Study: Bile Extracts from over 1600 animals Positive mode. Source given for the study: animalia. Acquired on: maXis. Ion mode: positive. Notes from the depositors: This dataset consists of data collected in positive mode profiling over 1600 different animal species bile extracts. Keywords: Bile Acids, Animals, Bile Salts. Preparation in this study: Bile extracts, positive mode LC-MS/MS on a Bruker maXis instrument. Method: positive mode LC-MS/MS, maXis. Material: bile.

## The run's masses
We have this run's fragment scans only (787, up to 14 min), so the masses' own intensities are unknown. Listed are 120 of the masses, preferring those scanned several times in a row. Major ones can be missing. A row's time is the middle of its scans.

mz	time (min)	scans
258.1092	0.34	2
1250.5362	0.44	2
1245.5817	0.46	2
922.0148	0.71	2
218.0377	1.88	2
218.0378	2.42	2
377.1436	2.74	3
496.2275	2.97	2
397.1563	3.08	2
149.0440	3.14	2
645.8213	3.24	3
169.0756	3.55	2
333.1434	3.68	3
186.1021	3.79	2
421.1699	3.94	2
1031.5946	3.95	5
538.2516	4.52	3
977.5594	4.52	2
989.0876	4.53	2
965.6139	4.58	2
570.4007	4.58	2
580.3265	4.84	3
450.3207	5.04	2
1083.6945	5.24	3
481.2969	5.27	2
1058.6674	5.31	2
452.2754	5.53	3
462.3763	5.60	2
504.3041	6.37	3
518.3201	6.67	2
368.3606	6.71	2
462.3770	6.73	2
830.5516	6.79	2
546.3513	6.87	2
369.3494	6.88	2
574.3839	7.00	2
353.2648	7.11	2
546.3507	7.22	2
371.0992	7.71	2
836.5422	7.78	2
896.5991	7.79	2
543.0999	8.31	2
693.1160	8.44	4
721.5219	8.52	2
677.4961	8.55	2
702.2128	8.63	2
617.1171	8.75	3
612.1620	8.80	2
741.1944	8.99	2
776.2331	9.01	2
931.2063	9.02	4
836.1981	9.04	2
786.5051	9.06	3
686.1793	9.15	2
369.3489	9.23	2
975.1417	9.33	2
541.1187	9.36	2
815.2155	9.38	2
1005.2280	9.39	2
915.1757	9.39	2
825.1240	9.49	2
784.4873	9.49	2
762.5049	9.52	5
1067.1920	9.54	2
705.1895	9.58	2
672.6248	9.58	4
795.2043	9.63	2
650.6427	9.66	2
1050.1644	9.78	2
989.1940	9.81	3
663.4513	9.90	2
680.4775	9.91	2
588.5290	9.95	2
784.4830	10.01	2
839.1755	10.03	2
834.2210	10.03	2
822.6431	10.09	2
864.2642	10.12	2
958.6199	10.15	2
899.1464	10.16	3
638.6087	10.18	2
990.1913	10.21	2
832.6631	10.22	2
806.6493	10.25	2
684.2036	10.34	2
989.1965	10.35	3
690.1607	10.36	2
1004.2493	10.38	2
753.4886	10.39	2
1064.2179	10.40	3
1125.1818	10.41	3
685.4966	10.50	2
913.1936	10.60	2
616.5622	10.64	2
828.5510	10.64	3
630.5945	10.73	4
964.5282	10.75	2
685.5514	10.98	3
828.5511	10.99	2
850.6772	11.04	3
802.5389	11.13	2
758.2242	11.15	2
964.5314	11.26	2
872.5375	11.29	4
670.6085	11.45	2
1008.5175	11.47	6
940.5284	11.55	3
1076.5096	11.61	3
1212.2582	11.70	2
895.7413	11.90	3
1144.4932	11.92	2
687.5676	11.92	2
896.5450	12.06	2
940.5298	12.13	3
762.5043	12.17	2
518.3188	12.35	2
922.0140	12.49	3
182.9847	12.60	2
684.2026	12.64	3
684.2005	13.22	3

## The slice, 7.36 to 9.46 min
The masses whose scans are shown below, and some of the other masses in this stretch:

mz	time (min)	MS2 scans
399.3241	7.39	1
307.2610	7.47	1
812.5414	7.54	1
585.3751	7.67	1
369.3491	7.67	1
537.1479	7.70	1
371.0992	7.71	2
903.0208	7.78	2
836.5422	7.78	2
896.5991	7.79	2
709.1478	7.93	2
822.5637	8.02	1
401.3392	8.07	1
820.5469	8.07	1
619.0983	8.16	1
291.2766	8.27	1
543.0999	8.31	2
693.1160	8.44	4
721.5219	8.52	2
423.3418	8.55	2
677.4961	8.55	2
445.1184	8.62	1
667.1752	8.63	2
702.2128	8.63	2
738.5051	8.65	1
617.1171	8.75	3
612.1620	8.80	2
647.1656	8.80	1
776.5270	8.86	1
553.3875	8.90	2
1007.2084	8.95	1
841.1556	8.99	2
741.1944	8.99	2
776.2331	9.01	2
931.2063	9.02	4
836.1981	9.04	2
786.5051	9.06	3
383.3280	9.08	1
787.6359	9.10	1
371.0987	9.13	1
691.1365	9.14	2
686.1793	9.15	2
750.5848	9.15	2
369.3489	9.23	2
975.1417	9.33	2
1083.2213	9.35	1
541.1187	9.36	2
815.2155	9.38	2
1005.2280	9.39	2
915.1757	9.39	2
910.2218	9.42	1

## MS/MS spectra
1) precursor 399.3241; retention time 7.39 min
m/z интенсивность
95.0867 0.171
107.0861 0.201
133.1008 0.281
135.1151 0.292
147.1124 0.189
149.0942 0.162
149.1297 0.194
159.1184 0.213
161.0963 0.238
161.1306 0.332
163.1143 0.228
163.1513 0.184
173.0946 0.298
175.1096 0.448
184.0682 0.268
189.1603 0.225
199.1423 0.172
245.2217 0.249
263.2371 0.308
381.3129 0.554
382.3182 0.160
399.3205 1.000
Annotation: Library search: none. No confident formula. Precursor loses H2O to 381.3129. By mass alone: 147.1124 C6H15N2O2+, 133.1008 C10H13+, 107.0861 C8H11+.

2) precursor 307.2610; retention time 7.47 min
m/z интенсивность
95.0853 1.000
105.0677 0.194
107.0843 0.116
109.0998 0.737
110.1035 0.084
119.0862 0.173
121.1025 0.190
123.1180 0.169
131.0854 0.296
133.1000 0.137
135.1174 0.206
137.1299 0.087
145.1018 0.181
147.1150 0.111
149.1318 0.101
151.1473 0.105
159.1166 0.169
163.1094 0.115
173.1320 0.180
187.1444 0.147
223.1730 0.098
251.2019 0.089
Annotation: Ion formula C20H35O2+; adduct and structure open. This scan alone may not settle the call. (p = 0.98).
Annotated peaks:
  95.0853 = C7H11+
  107.0843 = C8H11+
  119.0862 = C9H11+
  131.0854 = C10H11+
  133.1000 = C10H13+
  135.1174 = C10H15+
  145.1018 = C11H13+
  149.1318 = C11H17+
  151.1473 = C11H19+
  159.1166 = C12H15+

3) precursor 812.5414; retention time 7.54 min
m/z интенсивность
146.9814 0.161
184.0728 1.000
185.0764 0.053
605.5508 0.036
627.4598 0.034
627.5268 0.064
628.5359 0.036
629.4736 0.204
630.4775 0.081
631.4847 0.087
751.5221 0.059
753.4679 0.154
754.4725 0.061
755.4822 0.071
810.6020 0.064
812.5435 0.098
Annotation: Tentative composition C42H80NNaO10P+. (p = 0.62).
Annotated peaks:
  146.9814 = C2H5NaO4P+
  751.5221 = C41H77NaO8P+
  753.4679 = C39H71NaO10P+
  755.4822 = C39H73NaO10P+
  812.5435 = C42H80NNaO10P+ (precursor)

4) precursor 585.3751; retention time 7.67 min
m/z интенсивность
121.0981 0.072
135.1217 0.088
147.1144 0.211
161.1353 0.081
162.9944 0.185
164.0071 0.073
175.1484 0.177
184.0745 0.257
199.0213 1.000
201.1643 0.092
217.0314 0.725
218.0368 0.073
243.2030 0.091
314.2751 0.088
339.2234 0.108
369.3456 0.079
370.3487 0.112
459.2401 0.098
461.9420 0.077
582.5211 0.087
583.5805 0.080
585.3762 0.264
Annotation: Tentative composition C33H54NaO7+. (p = 0.56). Class: Steroids and steroid derivatives.
Annotated peaks:
  175.1484 = C13H19+
  199.0213 = C6H8NaO6+
  201.1643 = C15H21+
  217.0314 = C6H10NaO7+
  585.3762 = C33H54NaO7+ (precursor)
Structure candidates for C33H54O7 [M+Na]+, most likely first:
  Cholesterol glucosiduronate, CC(C)CCCC(C)C1CCC2C3CC=C4CC(OC5OC(C(=O)O)C(O)C(O)C5O)CCC4(C)C3CCC12C, p=0.13
  none of these, p=0.87

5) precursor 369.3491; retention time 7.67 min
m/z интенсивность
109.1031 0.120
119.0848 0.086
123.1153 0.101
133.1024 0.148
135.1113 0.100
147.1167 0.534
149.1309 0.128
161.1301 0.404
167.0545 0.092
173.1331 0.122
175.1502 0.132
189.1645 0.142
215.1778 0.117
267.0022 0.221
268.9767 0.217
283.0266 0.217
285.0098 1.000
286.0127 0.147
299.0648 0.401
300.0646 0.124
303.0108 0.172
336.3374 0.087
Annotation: Tentative composition C27H45+. Much of the strong signal is not assigned to this ion.

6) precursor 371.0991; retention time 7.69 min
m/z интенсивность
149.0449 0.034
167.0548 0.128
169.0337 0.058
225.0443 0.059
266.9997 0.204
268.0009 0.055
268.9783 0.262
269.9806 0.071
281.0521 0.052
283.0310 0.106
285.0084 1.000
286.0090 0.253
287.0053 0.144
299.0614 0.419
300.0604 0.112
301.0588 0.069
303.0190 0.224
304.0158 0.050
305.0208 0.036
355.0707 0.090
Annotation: Reads as siloxane background ion. (p = 0.95)

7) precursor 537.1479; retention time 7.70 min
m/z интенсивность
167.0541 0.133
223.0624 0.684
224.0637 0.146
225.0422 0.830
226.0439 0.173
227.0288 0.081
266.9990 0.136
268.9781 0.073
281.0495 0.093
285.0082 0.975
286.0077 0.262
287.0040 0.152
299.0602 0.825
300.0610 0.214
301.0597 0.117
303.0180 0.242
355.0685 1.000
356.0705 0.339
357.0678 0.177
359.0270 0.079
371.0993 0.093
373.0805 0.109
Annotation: Reads as siloxane background ion. (p = 0.95)

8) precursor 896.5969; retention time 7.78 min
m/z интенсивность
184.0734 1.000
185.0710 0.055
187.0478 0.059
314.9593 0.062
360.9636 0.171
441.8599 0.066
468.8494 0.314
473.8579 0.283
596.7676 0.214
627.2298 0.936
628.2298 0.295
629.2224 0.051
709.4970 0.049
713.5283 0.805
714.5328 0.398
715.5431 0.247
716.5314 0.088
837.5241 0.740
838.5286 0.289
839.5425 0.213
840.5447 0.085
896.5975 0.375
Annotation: Tentative composition C47H88NNaO11P+. (p = 0.89). Class: Glycerophospholipids.
Annotated peaks:
  837.5241 = C44H79NaO11P+
  839.5425 = C44H81NaO11P+
  896.5975 = C47H88NNaO11P+ (precursor)

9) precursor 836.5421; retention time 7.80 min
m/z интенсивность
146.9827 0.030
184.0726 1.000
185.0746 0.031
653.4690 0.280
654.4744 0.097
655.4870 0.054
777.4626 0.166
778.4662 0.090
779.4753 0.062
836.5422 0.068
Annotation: Tentatively the lipid PC 38:7;O2 (C46H78NO10P, [M+H]+). This scan alone may not settle the call. (p = 0.68).
Annotated peaks:
  653.4690 = C41H66O4P+
  778.4662 = C42H69NO10P+
  836.5422 = C46H79NO10P+ (precursor)

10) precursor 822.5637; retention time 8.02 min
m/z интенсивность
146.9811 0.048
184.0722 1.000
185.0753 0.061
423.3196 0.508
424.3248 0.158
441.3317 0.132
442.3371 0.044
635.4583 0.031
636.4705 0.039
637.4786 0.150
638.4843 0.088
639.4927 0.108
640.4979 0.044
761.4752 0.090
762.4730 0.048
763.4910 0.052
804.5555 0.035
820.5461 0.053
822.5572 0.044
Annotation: Tentative composition C46H81NO9P+. (p = 0.63).
Annotated peaks:
  441.3317 = C22H50O6P+
  763.4910 = C43H72O9P+
  822.5572 = C46H81NO9P+ (precursor)

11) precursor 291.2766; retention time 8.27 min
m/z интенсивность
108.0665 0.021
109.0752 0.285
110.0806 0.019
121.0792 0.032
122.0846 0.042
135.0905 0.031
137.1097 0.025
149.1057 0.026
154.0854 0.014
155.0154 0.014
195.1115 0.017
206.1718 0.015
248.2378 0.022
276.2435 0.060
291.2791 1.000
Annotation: Tentative composition C19H35N2+. This scan alone may not settle the call. (p = 0.67).
Annotated peaks:
  109.0752 = C6H9N2+
  122.0846 = C7H10N2+•
  135.0905 = C8H11N2+
  248.2378 = C17H30N+
  291.2791 = C19H35N2+ (precursor)

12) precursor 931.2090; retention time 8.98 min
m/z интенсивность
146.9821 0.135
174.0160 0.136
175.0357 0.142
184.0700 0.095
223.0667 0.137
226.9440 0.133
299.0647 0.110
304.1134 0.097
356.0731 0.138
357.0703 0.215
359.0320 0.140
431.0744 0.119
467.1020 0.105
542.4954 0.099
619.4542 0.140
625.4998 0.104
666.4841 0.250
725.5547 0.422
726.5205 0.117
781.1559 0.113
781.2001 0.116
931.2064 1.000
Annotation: Reads as siloxane background ion. This scan alone may not settle the call. (p = 0.91)

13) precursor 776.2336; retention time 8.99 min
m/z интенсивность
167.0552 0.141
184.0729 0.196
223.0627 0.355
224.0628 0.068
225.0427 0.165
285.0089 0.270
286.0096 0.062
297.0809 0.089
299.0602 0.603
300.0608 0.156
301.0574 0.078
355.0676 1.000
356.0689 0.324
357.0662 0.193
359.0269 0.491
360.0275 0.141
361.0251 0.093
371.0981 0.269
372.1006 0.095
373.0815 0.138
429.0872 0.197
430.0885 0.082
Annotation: Reads as siloxane background ion. (p = 0.95)

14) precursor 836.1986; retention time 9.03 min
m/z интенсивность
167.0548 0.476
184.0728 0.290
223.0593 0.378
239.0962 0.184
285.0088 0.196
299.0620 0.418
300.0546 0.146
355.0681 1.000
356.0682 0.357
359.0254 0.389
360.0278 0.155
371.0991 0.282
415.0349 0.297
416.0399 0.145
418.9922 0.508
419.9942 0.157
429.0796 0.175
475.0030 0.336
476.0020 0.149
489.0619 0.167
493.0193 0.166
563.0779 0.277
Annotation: Reads as siloxane background ion. (p = 0.95)

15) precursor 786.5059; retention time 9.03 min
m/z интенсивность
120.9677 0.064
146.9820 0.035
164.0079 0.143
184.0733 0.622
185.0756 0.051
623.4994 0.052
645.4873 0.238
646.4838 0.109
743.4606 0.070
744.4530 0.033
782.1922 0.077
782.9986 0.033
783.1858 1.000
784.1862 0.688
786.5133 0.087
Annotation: Tentative composition C43H74NNaO8P+.

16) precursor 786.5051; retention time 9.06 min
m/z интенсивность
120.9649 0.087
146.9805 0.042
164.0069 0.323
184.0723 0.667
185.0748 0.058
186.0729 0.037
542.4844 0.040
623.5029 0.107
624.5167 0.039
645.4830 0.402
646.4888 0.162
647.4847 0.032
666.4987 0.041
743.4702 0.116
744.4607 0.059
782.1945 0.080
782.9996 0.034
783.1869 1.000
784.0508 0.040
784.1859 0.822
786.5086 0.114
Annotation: Tentative composition C43H74NNaO8P+.

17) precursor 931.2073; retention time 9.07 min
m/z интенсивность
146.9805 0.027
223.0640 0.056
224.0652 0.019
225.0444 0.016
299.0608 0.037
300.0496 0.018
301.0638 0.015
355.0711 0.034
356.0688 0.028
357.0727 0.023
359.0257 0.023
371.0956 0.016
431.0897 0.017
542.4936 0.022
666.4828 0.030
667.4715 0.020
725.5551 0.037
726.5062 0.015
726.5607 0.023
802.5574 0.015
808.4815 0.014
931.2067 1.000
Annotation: Reads as siloxane background ion. This scan alone may not settle the call. (p = 0.91)

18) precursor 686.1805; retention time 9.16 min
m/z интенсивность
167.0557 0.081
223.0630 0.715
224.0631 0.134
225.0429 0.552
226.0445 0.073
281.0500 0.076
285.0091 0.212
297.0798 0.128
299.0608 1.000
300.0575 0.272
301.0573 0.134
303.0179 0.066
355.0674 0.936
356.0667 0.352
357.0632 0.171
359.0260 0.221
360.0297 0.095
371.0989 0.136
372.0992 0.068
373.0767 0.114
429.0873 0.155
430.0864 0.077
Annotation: Reads as siloxane background ion. (p = 0.95)

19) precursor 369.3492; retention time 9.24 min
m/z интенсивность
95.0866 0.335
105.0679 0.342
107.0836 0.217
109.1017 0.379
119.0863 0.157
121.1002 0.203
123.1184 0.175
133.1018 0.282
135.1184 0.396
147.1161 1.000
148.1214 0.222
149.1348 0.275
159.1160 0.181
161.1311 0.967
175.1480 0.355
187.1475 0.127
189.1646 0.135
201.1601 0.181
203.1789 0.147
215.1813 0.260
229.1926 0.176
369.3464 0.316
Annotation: Ion formula C27H45+; adduct and structure open. This scan alone may not settle the call.

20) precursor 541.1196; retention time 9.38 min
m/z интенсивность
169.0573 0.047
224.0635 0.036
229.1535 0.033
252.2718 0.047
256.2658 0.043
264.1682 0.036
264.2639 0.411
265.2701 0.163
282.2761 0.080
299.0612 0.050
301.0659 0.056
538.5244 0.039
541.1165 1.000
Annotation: Reads as siloxane background ion. This scan alone may not settle the call. (p = 0.90)

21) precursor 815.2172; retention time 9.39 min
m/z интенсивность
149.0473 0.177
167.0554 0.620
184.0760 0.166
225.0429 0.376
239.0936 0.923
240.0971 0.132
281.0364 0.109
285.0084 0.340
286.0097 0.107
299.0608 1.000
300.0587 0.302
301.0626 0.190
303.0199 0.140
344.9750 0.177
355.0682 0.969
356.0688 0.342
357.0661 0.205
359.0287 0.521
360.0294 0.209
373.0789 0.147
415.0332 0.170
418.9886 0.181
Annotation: Reads as siloxane background ion. (p = 0.95)

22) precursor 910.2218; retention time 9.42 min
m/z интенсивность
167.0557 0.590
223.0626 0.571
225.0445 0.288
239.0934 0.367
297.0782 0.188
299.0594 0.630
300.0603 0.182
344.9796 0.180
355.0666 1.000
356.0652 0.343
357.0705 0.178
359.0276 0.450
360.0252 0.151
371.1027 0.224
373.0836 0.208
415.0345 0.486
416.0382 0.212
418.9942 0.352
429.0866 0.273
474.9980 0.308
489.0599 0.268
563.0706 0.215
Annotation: Reads as siloxane background ion. (p = 0.95)

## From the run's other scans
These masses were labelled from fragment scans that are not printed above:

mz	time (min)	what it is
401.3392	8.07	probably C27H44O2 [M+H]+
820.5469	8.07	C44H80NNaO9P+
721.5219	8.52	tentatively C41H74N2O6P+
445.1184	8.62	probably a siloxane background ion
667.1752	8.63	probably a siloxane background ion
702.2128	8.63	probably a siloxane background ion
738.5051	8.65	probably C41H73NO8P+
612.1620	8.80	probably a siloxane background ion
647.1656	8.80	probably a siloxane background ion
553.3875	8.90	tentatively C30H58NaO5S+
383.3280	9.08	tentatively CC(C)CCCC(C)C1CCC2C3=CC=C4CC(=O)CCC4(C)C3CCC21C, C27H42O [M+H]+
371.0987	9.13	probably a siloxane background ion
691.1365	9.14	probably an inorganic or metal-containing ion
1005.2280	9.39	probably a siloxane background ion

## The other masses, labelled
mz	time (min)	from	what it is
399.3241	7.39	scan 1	unknown
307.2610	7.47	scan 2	probably C20H35O2+
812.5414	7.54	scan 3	tentatively C42H80NNaO10P+
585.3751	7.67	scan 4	tentatively C33H54NaO7+
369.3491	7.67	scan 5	tentatively C27H45+ (the spectrum may be mixed)
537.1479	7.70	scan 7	probably a siloxane background ion
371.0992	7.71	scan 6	probably a siloxane background ion
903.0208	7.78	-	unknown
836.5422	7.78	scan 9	tentatively PC 38:7;O2, C46H78NO10P [M+H]+
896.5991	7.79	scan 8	tentatively C47H88NNaO11P+
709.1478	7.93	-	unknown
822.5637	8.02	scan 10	tentatively C46H81NO9P+
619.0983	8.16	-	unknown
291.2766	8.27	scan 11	tentatively C19H35N2+
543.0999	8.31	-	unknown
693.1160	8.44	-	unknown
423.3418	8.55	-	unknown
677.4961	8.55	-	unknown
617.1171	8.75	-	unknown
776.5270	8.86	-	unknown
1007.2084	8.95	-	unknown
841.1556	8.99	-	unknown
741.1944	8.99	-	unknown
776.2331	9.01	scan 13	probably a siloxane background ion
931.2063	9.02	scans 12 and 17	probably a siloxane background ion
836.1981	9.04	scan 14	probably a siloxane background ion
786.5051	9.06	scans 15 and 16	tentatively C43H74NNaO8P+
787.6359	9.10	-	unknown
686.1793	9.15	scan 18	probably a siloxane background ion
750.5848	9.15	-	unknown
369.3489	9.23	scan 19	probably C27H45+
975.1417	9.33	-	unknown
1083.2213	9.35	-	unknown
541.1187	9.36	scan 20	probably a siloxane background ion
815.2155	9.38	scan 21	probably a siloxane background ion
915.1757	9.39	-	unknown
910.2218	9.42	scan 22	probably a siloxane background ion